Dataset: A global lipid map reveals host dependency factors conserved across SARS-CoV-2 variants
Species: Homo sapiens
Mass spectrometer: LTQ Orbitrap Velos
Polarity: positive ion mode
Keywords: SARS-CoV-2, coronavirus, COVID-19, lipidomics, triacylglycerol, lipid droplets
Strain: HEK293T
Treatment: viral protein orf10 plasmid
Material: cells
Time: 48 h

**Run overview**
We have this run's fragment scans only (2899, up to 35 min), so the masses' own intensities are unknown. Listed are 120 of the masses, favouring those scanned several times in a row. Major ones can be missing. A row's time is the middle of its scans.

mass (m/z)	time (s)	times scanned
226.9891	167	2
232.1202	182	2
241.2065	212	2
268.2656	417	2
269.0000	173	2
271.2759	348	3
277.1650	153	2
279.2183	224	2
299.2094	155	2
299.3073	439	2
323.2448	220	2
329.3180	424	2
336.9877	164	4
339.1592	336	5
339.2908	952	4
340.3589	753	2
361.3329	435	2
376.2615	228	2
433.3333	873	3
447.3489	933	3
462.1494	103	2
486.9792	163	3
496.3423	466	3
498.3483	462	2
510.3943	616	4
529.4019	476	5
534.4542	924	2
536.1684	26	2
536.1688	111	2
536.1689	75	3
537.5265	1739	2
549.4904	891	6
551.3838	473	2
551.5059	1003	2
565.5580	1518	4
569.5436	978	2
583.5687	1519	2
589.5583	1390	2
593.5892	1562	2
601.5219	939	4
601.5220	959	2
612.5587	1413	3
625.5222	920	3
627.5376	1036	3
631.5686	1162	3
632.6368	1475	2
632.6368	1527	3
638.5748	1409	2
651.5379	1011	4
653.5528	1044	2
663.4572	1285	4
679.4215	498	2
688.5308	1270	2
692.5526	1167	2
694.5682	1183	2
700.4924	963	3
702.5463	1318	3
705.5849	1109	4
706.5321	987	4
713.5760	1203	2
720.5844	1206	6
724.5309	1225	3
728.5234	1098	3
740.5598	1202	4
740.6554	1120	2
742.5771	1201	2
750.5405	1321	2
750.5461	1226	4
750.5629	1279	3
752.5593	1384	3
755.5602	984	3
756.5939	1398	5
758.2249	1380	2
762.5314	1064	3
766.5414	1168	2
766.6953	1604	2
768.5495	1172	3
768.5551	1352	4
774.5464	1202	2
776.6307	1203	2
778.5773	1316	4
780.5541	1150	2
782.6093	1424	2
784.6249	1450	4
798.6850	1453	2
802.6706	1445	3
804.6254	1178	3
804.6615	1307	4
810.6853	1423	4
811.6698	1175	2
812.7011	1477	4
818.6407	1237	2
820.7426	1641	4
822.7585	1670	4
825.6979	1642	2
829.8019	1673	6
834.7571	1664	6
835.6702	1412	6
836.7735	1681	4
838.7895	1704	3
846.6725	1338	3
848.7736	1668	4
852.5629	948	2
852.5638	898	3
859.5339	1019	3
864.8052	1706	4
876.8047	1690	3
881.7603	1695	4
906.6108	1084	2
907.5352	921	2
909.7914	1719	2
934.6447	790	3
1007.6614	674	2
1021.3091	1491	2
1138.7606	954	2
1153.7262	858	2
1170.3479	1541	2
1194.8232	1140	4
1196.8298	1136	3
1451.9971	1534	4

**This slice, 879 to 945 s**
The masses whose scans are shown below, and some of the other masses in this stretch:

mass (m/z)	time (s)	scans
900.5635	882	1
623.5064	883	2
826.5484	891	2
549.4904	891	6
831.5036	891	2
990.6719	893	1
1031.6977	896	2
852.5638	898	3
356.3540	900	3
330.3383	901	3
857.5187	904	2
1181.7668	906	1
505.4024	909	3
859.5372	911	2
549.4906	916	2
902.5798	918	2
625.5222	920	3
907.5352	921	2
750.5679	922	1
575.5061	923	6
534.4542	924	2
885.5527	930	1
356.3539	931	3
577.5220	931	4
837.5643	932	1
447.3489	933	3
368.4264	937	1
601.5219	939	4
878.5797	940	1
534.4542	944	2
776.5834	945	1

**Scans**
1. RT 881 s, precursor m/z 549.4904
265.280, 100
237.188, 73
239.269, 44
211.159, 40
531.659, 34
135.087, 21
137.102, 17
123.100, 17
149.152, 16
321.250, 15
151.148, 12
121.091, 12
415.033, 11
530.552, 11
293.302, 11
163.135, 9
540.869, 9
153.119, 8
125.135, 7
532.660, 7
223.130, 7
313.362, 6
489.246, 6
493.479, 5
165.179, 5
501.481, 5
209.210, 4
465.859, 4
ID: The ion is C35H65O4+. A better scan would help confirm this. Much of the strong signal is not assigned to this ion.

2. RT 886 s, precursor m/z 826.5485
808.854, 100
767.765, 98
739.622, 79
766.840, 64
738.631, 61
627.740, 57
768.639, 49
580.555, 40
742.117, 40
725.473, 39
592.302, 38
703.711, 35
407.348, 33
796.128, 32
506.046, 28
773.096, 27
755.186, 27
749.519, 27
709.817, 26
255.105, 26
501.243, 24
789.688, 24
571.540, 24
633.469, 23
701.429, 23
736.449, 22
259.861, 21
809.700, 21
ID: Ion formula probably C41H81NO13P+. This ion alone may not settle the call. Much of the strong signal is not assigned to this ion.

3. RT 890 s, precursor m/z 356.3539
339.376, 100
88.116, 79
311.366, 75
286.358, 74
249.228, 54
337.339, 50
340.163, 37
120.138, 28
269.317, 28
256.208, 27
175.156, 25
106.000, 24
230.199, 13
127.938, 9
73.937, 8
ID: Ion formula probably C22H46NO2+. Much of the strong signal is not assigned to this ion.

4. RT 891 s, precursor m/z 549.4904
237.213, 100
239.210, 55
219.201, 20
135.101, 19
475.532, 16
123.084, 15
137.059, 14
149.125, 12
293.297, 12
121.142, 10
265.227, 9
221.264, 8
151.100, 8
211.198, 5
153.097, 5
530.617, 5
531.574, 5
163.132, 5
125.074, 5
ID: The ion is C35H65O4+. A better scan would help confirm this. Much of the strong signal is not assigned to this ion.

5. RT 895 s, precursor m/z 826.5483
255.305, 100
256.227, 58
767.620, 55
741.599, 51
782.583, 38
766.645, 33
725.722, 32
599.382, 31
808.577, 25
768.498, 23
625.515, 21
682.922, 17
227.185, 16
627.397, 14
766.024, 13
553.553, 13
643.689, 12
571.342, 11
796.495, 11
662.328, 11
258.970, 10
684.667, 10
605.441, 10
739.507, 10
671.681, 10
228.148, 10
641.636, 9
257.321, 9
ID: Ion formula probably C41H81NO13P+. This ion alone may not settle the call.

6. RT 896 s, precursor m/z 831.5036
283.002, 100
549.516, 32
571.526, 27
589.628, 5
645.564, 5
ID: A weak lead: PI 32:1, C41H77O13P, [M+Na]+. A better scan would help confirm this.

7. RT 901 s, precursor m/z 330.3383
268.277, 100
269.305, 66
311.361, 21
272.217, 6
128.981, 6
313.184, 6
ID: Ion formula probably C20H44NO2+. A better scan would help confirm this.
Structure candidates for C20H40O2 [M+NH4]+, most likely first: 0.08 eicosanoate, CCCCCCCCCCCCCCCCCCCC(=O)O | 0.92 other

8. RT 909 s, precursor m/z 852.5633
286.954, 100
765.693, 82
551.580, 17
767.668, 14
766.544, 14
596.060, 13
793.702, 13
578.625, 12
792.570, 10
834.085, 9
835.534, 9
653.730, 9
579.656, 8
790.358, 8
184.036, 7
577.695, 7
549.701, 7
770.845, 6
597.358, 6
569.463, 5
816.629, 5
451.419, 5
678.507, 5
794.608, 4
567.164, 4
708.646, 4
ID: Ion formula probably C43H83NO13P+. This ion alone may not settle the call. Much of the strong signal is not assigned to this ion.

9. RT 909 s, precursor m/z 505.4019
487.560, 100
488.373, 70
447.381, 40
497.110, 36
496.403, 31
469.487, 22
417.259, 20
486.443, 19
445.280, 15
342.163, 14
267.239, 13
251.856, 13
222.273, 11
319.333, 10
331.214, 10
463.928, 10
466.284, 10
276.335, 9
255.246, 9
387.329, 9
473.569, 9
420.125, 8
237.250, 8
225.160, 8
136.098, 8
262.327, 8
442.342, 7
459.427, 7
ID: Ion formula probably C30H53N2O4+. A better scan would help confirm this. Much of the strong signal is not assigned to this ion.

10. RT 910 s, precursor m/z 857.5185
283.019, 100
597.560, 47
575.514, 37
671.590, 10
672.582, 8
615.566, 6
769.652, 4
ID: Ion formula probably C43H79NaO13P+.

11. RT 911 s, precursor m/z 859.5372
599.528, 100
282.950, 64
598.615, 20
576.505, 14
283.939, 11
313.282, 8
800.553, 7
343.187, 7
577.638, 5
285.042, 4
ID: Ion formula probably C45H80O13P+.
Peak formulas, by exact mass: 282.950 = C6H4O11P+ | 599.528 = C36H71O6+

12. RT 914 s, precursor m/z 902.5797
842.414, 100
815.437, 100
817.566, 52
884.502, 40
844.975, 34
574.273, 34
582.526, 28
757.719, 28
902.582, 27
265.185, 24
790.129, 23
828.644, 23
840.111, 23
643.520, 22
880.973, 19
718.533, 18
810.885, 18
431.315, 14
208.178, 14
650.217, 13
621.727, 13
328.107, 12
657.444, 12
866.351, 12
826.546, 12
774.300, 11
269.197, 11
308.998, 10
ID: Ion formula probably C47H85NO13P+. A better scan would help confirm this. Much of the strong signal is not assigned to this ion.

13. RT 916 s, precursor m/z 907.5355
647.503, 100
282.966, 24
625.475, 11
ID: C47H81NaO13P+; most likely C47H81O13P as [M+Na]+. No structure assigned. Likely class: Glycerophospholipids. A better scan would help confirm this.
Peak formulas, by exact mass: 625.475 = C38H67NaO3P+

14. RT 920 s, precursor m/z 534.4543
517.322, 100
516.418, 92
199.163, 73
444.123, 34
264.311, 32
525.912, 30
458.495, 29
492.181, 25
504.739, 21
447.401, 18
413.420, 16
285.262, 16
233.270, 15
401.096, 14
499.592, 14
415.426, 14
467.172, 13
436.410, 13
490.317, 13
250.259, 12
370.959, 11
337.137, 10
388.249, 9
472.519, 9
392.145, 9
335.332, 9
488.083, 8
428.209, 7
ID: Ion formula probably C33H60NO4+. A better scan would help confirm this. Much of the strong signal is not assigned to this ion.

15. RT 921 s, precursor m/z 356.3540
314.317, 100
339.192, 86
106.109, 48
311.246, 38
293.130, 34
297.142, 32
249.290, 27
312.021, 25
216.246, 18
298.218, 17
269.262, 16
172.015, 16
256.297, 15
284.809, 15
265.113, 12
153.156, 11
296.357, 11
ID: The ion is C22H46NO2+. A better scan would help confirm this. Much of the strong signal is not assigned to this ion.

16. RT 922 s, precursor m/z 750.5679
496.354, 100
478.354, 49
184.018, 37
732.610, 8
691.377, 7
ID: Ion formula probably C40H81NO9P+. Likely class: Glycerophospholipids. A better scan would help confirm this.

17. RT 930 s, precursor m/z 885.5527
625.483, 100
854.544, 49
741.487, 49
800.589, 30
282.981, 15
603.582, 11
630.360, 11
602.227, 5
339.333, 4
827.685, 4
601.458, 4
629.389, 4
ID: Likely the lipid PI 38:5 (C47H81O13P, [M+H]+). A better scan would help confirm this.
Peak formulas, by exact mass: 625.483 = C33H70O8P+ | 741.487 = C44H70O7P+

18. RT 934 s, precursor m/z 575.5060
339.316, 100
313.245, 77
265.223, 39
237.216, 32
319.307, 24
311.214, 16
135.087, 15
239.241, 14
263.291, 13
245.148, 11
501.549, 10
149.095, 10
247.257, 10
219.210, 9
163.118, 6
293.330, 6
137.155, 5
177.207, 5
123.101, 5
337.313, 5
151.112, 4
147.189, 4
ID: Ion formula probably C37H67O4+. A better scan would help confirm this. Much of the strong signal is not assigned to this ion.

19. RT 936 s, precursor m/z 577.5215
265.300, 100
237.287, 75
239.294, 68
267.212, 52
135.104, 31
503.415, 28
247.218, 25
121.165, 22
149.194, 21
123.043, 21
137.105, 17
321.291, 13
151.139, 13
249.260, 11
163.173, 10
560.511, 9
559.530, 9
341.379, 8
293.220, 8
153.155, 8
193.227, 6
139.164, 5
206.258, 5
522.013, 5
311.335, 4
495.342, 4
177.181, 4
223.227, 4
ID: The ion is C37H69O4+. A better scan would help confirm this. Much of the strong signal is not assigned to this ion.

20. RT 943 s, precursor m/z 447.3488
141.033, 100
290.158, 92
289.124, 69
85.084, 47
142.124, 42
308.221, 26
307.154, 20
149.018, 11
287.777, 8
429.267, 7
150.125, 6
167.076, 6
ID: Ion formula probably C28H47O4+. A better scan would help confirm this. Much of the strong signal is not assigned to this ion.

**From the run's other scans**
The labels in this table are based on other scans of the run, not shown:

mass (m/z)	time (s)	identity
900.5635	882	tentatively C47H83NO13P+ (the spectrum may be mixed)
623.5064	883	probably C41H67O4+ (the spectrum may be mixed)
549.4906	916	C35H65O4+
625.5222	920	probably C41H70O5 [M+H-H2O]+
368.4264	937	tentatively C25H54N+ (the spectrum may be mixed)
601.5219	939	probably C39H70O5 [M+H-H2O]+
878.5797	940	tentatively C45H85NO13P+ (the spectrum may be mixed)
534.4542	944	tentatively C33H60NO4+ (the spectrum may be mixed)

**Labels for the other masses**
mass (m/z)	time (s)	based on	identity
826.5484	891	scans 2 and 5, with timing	probably [M+NH4]+ of the molecule that gives 831.5036 (tentatively PI 32:1)
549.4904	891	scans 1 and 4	probably C35H65O4+ (the spectrum may be mixed)
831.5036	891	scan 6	tentatively PI 32:1, C41H77O13P [M+Na]+
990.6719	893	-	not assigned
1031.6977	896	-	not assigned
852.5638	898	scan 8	tentatively C43H83NO13P+ (the spectrum may be mixed)
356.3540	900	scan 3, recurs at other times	tentatively C22H46NO2+ (the spectrum may be mixed) (perhaps background, or a peak's tail)
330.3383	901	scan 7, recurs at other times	tentatively C20H44NO2+ (perhaps background, or a peak's tail)
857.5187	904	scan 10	tentatively C43H79NaO13P+
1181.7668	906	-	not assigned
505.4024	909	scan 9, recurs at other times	tentatively C30H53N2O4+ (the spectrum may be mixed) (perhaps background, or a peak's tail)
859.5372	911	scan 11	tentatively C45H80O13P+
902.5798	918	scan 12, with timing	probably [M+NH4]+ of the molecule that gives 907.5352 (C47H81O13P)
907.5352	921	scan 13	probably C47H81O13P [M+Na]+
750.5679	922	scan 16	tentatively C40H81NO9P+
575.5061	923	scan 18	tentatively C37H67O4+ (the spectrum may be mixed)
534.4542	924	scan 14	tentatively C33H60NO4+ (the spectrum may be mixed)
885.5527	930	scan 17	likely PI 38:5, C47H81O13P [M+H]+
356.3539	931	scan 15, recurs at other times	probably C22H46NO2+ (the spectrum may be mixed) (perhaps background, or a peak's tail)
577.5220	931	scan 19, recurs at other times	probably C37H69O4+ (the spectrum may be mixed) (perhaps background, or a peak's tail)
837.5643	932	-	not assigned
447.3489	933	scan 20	tentatively C28H47O4+ (the spectrum may be mixed)
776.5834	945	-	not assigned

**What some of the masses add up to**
- At 891 s, 2 masses probably come from one molecule, tentatively PI 32:1 (C41H77O13P): 831.5036 [M+Na]+ and 826.5484 [M+NH4]+.
- At 921 s, 2 masses probably come from one molecule, C47H81O13P: 907.5352 [M+Na]+ and 902.5798 [M+NH4]+.